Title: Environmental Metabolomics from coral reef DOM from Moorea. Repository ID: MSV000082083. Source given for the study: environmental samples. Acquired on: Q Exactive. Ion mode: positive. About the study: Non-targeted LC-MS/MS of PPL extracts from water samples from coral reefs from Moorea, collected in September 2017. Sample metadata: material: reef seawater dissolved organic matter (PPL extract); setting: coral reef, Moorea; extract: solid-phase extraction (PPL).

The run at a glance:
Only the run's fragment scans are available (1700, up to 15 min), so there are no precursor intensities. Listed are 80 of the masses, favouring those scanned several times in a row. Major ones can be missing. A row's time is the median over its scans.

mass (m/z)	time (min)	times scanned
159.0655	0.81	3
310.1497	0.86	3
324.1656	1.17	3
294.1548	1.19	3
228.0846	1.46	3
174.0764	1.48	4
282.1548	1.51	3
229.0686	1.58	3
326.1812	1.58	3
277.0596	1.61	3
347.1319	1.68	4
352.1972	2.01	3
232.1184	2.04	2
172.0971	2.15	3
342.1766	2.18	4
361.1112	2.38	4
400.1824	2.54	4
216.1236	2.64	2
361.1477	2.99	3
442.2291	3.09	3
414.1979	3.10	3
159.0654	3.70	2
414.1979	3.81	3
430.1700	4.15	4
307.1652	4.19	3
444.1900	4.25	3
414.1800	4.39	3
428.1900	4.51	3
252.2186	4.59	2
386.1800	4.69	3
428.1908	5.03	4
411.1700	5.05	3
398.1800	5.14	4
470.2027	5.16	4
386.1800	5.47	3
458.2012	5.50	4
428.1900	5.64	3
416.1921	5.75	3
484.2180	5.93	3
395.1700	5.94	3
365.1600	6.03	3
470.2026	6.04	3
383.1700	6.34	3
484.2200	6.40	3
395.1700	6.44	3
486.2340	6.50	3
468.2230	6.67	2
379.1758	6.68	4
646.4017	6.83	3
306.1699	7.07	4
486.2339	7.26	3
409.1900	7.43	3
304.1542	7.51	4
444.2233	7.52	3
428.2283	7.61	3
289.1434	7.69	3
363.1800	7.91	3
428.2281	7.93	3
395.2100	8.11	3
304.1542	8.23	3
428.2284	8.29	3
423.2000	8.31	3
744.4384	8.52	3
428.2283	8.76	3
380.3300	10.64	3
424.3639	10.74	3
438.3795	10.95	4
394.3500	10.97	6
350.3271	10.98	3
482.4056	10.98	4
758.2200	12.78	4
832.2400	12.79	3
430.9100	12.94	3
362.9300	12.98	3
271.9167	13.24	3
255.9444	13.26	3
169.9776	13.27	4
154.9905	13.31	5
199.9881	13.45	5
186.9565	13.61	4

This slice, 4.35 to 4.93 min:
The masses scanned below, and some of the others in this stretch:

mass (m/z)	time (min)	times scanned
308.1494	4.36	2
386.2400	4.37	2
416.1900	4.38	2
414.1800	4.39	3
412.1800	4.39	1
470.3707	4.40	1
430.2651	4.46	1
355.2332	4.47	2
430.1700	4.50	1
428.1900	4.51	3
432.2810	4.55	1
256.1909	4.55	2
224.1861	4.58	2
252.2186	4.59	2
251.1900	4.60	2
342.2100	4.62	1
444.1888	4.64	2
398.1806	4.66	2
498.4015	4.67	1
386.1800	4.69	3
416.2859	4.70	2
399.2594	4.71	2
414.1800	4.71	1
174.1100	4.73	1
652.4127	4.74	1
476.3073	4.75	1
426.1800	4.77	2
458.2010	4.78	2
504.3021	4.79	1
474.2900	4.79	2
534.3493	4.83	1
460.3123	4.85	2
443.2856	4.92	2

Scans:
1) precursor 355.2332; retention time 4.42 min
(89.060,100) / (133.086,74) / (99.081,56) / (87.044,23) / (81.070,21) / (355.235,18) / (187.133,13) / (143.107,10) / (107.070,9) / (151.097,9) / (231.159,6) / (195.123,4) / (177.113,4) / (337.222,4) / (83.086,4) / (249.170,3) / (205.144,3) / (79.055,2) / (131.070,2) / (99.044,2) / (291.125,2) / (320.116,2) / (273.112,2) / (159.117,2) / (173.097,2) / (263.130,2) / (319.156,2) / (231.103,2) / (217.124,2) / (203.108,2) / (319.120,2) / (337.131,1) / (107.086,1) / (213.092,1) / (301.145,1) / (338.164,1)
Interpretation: C16H35O8+; most likely C16H34O8 as [M+H]+. No structure assigned. (p = 0.99). Likely class: Organooxygen compounds.
Annotated peaks:
  81.070 C6H9+
  87.044 C4H7O2+
  89.060 C4H9O2+
  99.081 C6H11O+
  107.070 C4H11O3+
  133.086 C6H13O3+
  143.107 C8H15O2+
  151.097 C6H15O4+
  187.133 C10H19O3+
  195.123 C8H19O5+ loss of C8H16O3
  355.235 C16H35O8+ (precursor)
Possible structures for C16H34O8 [M+H]+ (probability):
  CCC(CO)(COCCOCCO)COCCOCCOCCO (in silico), p=15%
  other, p=85%

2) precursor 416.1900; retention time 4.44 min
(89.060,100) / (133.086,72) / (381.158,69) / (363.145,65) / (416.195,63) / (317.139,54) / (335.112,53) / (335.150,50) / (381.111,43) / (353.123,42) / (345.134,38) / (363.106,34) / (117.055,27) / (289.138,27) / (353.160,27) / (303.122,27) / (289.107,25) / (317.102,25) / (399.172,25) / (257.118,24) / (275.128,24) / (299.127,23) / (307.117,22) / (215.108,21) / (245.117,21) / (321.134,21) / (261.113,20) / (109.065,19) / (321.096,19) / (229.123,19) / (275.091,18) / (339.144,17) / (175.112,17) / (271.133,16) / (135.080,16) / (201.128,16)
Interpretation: C19H30NO9+; most likely C19H26O9 as [M+NH4]+. No structure assigned. (p = 0.97).
Annotated peaks:
  89.060 C4H9O2+
  109.065 C7H9O+
  117.055 C5H9O3+
  133.086 C6H13O3+
  135.080 C9H11O+
  175.112 C12H15O+
  201.128 C14H17O+
  215.108 C14H15O2+
  257.118 C16H17O3+
  271.133 C17H19O3+
  275.128 C16H19O4+
  289.107 C16H17O5+
  299.127 C18H19O4+
  303.122 C17H19O5+
  307.117 C16H19O6+
  317.102 C17H17O6+
  317.139 C18H21O5+
  321.134 C17H21O6+
  335.112 C17H19O7+
  335.150 C18H23O6+
  339.144 C17H23O7+ loss of C2H7NO2
  345.134 C19H21O6+
  353.123 C17H21O8+
  353.160 C18H25O7+ loss of CH5NO2
  363.145 C19H23O7+ loss of 2 H2O + NH3
  416.195 C19H30NO9+ (precursor)

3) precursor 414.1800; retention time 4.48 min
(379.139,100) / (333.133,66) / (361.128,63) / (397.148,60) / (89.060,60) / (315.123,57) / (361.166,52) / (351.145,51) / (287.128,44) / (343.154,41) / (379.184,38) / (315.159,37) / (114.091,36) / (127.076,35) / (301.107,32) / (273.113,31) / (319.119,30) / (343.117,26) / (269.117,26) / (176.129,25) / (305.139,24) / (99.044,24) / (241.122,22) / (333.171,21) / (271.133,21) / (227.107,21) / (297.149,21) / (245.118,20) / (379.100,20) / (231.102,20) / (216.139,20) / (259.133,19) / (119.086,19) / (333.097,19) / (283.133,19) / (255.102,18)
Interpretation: Likely metal adduct ion. (p = 0.60)

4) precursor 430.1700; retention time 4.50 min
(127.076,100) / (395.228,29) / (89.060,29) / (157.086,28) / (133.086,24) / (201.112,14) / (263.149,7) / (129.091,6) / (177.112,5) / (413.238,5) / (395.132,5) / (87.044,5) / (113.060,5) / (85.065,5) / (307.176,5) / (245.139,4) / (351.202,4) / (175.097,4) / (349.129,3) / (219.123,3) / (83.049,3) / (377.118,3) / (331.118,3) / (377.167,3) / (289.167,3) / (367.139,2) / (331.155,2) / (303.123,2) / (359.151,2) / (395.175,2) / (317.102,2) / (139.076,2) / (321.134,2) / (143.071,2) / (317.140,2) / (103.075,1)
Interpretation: C19H28NO10+; most likely C19H24O10 as [M+NH4]+. No structure assigned. (p = 0.90).
Annotated peaks:
  85.065 C5H9O+
  87.044 C4H7O2+
  89.060 C4H9O2+
  113.060 C6H9O2+
  127.076 C7H11O2+
  129.091 C7H13O2+
  133.086 C6H13O3+
  157.086 C8H13O3+
  177.112 C8H17O4+
  201.112 C10H17O4+
  263.149 C12H23O6+ loss of C7H5NO4

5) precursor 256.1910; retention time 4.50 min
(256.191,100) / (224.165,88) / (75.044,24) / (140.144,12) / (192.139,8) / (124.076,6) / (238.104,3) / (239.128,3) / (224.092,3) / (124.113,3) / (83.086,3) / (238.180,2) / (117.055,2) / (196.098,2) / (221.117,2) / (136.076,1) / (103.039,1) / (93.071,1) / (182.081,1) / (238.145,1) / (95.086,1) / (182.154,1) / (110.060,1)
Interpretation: C14H26NO3+; most likely C14H25NO3 as [M+H]+. No structure assigned. (p = 0.84).
Annotated peaks:
  75.044 C3H7O2+ loss of C11H19NO
  124.076 C7H10NO+ loss of C7H16O2
  140.144 C9H18N+ loss of C5H8O3
  192.139 C12H18NO+
  224.165 C13H22NO2+ loss of CH4O
  256.191 C14H26NO3+ (precursor)

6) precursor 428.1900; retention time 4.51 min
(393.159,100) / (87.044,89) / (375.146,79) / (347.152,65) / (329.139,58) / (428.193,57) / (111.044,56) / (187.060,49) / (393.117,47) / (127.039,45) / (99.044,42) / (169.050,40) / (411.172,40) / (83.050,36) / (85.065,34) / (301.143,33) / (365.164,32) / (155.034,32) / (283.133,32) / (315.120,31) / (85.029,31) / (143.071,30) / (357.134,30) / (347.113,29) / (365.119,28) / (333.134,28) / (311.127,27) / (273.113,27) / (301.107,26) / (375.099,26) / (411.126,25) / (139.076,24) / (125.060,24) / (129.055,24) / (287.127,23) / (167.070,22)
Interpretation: Low-mass fragments fit 169.050 C8H9O4+, 167.070 C9H11O3+, 155.034 C7H7O4+, 143.071 C7H11O3+, 139.076 C8H11O2+, 129.055 C6H9O3+, 127.039 C6H7O3+, 125.060 C7H9O2+, 111.044 C6H7O2+, 99.044 C5H7O2+, 87.044 C4H7O2+, 85.065 C5H9O+, 85.029 C4H5O2+, 83.050 C5H7O+.

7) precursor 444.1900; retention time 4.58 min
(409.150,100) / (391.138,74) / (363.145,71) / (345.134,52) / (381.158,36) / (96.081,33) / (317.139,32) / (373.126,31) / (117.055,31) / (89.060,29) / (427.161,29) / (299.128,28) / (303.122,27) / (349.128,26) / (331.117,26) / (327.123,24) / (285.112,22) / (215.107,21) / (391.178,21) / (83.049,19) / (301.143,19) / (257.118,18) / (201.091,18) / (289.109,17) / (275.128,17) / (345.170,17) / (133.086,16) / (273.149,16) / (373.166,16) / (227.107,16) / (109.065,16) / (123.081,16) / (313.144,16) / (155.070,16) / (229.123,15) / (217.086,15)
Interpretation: Low-mass fragments fit 155.070 C8H11O3+, 133.086 C6H13O3+, 123.081 C8H11O+, 117.055 C5H9O3+, 109.065 C7H9O+, 96.081 C6H10N+, 89.060 C4H9O2+, 83.049 C5H7O+.

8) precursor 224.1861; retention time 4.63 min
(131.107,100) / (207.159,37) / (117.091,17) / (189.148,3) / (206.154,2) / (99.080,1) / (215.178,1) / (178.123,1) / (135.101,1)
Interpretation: C10H26NO4+; most likely C10H22O4 as [M+NH4]+. No structure assigned. (p = 0.99). Likely class: Organooxygen compounds.
Annotated peaks:
  117.091 C6H13O2+
  131.107 C7H15O2+
  207.159 C10H23O4+ loss of NH3
Possible structures for C10H22O4 [M+NH4]+ (probability):
  COCC(C)OCC(C)OCC(C)O, p=8%
  3-[3-(3-methoxypropoxy)propoxy]propan-1-ol, COCCCOCCCOCCCO, p=7%
  1-[1-(2-methoxypropoxy)propan-2-yloxy]propan-2-ol, COC(C)COCC(C)OCC(C)O, p=7%
  1-[2-(2-methoxypropoxy)propoxy]propan-2-ol, COC(C)COC(C)COCC(C)O, p=3%
  other, p=75%

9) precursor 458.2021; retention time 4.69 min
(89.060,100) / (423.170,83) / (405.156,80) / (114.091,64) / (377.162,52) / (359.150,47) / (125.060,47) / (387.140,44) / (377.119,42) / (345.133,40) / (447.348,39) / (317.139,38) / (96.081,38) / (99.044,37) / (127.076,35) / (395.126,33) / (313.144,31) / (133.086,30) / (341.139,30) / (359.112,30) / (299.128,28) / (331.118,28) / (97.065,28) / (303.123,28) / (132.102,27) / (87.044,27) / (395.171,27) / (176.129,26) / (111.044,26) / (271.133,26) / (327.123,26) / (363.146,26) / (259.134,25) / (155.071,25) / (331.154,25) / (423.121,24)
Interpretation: Composition C21H32NO10+; not identified further. This scan alone may not settle the call. (p = 0.94).
Annotated peaks:
  87.044 C4H7O2+
  89.060 C4H9O2+
  97.065 C6H9O+
  99.044 C5H7O2+
  111.044 C6H7O2+
  125.060 C7H9O2+
  127.076 C7H11O2+
  133.086 C6H13O3+
  155.071 C8H11O3+
  176.129 C8H18NO3+
  259.134 C16H19O3+ loss of C5H13NO7
  299.128 C18H19O4+
  313.144 C19H21O4+
  317.139 C18H21O5+
  327.123 C19H19O5+
  331.118 C18H19O6+
  331.154 C19H23O5+
  341.139 C20H21O5+
  345.133 C19H21O6+
  359.150 C20H23O6+
  395.171 C20H27O8+ loss of CH5NO2

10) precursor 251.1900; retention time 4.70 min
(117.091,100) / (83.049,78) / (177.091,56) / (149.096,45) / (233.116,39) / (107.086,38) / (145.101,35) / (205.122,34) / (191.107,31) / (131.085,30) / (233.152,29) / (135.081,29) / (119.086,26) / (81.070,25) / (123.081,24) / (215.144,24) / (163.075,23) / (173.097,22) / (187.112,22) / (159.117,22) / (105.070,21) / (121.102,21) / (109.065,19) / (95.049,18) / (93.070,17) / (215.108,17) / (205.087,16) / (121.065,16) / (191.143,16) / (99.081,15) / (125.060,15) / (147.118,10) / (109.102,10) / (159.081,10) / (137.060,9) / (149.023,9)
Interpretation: Not annotated.

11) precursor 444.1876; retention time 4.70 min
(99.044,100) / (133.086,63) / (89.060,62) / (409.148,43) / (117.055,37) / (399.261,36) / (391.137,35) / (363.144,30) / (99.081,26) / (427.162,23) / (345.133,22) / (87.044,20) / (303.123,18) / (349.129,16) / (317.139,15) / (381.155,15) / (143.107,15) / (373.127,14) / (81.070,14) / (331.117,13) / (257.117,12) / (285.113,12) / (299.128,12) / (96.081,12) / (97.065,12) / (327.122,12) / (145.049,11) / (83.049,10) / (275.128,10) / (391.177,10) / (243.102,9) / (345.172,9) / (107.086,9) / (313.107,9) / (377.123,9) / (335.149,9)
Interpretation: C20H30NO10+; most likely C20H26O10 as [M+NH4]+. No structure assigned. This scan alone may not settle the call. (p = 0.91).
Annotated peaks:
  81.070 C6H9+
  83.049 C5H7O+
  87.044 C4H7O2+
  89.060 C4H9O2+
  97.065 C6H9O+
  99.044 C5H7O2+
  99.081 C6H11O+
  107.086 C8H11+
  117.055 C5H9O3+
  133.086 C6H13O3+
  143.107 C8H15O2+
  145.049 C6H9O4+
  243.102 C15H15O3+
  275.128 C16H19O4+ loss of C4H11NO6
  285.113 C17H17O4+
  299.128 C18H19O4+
  303.123 C17H19O5+
  313.107 C18H17O5+
  317.139 C18H21O5+
  327.122 C19H19O5+
  331.117 C18H19O6+
  335.149 C18H23O6+ loss of C2H7NO4
  345.133 C19H21O6+
  349.129 C18H21O7+
  363.144 C19H23O7+
  377.123 C19H21O8+
  381.155 C19H25O8+ loss of CH5NO2
  427.162 C20H27O10+ loss of NH3

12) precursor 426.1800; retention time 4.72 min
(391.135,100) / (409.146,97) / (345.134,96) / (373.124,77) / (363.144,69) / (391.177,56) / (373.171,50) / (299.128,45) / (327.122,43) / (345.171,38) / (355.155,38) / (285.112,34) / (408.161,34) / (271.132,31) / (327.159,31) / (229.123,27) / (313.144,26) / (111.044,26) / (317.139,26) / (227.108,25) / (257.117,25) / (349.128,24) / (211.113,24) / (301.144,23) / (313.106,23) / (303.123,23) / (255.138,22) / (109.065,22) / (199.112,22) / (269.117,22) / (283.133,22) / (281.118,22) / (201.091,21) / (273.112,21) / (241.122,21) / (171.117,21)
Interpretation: Low-mass fragments fit 171.117 C13H15+, 111.044 C6H7O2+, 109.065 C7H9O+.

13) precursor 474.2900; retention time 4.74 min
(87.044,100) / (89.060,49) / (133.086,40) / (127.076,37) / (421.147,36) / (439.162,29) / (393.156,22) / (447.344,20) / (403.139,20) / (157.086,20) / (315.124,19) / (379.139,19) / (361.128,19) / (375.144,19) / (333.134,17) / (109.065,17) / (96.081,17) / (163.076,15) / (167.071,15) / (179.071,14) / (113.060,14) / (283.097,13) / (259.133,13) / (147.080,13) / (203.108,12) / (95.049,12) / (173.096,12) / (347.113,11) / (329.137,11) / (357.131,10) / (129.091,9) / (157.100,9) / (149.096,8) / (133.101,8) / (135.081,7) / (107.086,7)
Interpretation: C20H44NO11+; most likely C20H40O11 as [M+NH4]+. No structure assigned. This scan alone may not settle the call. (p = 0.84).
Annotated peaks:
  87.044 C4H7O2+
  89.060 C4H9O2+
  95.049 C6H7O+
  107.086 C8H11+
  109.065 C7H9O+
  113.060 C6H9O2+
  127.076 C7H11O2+
  129.091 C7H13O2+
  133.086 C6H13O3+
  133.101 C10H13+
  135.081 C9H11O+
  147.080 C10H11O+
  149.096 C10H13O+
  157.086 C8H13O3+
  163.076 C10H11O2+
  167.071 C9H11O3+
  173.096 C12H13O+
  179.071 C10H11O3+
  203.108 C13H15O2+
  259.133 C16H19O3+

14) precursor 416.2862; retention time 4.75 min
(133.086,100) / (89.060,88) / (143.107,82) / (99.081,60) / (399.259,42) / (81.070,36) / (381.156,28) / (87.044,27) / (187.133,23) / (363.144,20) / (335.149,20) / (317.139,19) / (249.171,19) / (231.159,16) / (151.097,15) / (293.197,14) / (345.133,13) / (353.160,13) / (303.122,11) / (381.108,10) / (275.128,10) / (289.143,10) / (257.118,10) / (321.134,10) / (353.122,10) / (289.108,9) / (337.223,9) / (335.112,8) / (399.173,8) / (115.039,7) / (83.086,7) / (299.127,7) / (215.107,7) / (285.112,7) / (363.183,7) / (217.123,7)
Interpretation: C18H42NO9+; most likely C18H38O9 as [M+NH4]+. No structure assigned. (p = 0.97). Likely class: Organooxygen compounds.
Annotated peaks:
  81.070 C6H9+
  83.086 C6H11+
  87.044 C4H7O2+
  89.060 C4H9O2+
  99.081 C6H11O+
  115.039 C5H7O3+
  133.086 C6H13O3+
  143.107 C8H15O2+
  151.097 C6H15O4+
  187.133 C10H19O3+
  215.107 C14H15O2+
  217.123 C14H17O2+
  337.223 C16H33O7+
  399.259 C18H39O9+ loss of NH3

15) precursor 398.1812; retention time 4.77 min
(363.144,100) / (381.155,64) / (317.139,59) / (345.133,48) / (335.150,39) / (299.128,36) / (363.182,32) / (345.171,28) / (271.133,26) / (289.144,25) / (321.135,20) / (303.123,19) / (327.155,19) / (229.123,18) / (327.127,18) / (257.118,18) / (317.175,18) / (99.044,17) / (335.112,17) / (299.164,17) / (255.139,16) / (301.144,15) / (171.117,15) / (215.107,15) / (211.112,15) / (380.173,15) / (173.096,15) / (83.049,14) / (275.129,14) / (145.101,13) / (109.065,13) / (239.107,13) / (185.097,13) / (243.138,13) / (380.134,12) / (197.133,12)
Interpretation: Composition C19H28NO8+; not identified further. (p = 1.00).
Annotated peaks:
  83.049 C5H7O+
  99.044 C5H7O2+
  109.065 C7H9O+
  145.101 C11H13+
  171.117 C13H15+
  173.096 C12H13O+
  185.097 C13H13O+
  197.133 C15H17+
  211.112 C15H15O+
  215.107 C14H15O2+ loss of C5H13NO6
  229.123 C15H17O2+ loss of C4H11NO6
  239.107 C16H15O2+
  243.138 C16H19O2+ loss of C3H9NO6
  255.139 C17H19O2+
  257.118 C16H17O3+
  271.133 C17H19O3+
  275.129 C16H19O4+ loss of C3H9NO4
  289.144 C17H21O4+ loss of C2H7NO4
  299.128 C18H19O4+
  301.144 C18H21O4+
  303.123 C17H19O5+
  317.139 C18H21O5+
  335.112 C17H19O7+
  335.150 C18H23O6+ loss of CH5NO2
  345.133 C19H21O6+ loss of 2 H2O + NH3
  363.144 C19H23O7+ loss of H2O + NH3
  381.155 C19H25O8+ loss of NH3

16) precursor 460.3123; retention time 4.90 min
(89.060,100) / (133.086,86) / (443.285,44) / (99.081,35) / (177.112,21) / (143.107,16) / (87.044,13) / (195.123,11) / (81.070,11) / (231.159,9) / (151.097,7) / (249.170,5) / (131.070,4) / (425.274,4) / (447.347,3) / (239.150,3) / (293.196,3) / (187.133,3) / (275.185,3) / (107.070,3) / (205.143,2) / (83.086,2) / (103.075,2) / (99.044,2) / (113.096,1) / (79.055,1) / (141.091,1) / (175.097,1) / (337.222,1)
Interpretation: C20H46NO10+; most likely C20H42O10 as [M+NH4]+. No structure assigned. (p = 1.00). Likely class: Organooxygen compounds.
Annotated peaks:
  81.070 C6H9+
  87.044 C4H7O2+
  89.060 C4H9O2+
  99.081 C6H11O+
  131.070 C6H11O3+
  133.086 C6H13O3+
  143.107 C8H15O2+
  151.097 C6H15O4+
  177.112 C8H17O4+
  195.123 C8H19O5+
  231.159 C12H23O4+
  249.170 C12H25O5+
  425.274 C20H41O9+ loss of H2O + NH3
  443.285 C20H43O10+ loss of NH3

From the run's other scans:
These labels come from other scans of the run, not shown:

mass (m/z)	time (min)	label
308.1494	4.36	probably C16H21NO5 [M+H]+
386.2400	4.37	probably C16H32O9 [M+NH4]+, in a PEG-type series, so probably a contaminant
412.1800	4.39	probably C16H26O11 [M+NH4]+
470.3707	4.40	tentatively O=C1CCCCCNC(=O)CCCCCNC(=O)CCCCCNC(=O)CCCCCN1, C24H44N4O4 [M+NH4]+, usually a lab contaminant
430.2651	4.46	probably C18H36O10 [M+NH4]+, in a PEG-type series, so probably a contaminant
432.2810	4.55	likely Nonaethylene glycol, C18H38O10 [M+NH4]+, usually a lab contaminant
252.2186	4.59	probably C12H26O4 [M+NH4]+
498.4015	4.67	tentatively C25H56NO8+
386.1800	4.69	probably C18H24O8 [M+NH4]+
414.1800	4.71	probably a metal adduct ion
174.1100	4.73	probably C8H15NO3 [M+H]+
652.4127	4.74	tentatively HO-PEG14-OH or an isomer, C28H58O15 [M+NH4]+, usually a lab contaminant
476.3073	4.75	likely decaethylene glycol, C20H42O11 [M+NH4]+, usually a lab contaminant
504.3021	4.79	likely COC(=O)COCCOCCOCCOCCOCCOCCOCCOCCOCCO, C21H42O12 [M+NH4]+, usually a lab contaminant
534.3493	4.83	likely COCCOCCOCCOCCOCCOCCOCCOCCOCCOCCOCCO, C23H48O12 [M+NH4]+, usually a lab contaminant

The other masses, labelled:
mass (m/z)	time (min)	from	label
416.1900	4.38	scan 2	probably C19H26O9 [M+NH4]+
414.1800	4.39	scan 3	probably a metal adduct ion
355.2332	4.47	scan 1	probably C16H34O8 [M+H]+, in a PEG-type series, so probably a contaminant
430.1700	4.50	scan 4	probably C19H24O10 [M+NH4]+
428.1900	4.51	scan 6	not assigned
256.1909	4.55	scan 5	probably C14H25NO3 [M+H]+
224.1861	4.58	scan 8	probably C10H22O4 [M+NH4]+
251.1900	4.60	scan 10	not assigned
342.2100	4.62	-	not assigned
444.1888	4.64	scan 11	probably C20H26O10 [M+NH4]+
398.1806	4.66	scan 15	C19H28NO8+
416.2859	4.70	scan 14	probably C18H38O9 [M+NH4]+, in a PEG-type series, so probably a contaminant
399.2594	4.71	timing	probably [M+H]+ of the molecule that gives 416.2859 (C18H38O9), in a PEG-type series, so probably a contaminant
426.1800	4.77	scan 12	not assigned
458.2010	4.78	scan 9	probably C21H32NO10+
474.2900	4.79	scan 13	probably C20H40O11 [M+NH4]+, in a PEG-type series, so probably a contaminant
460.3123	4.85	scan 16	probably C20H42O10 [M+NH4]+, in a PEG-type series, so probably a contaminant
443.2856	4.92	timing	probably [M+H]+ of the molecule that gives 460.3123 (C20H42O10), in a PEG-type series, so probably a contaminant

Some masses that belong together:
- At 4.70 min, 2 masses probably come from one molecule, C18H38O9, in a PEG-type series, so probably a contaminant: 416.2859 [M+NH4]+ and 399.2594 [M+H]+.
- At 4.85 min, 2 masses probably come from one molecule, C20H42O10, in a PEG-type series, so probably a contaminant: 460.3123 [M+NH4]+ and 443.2856 [M+H]+.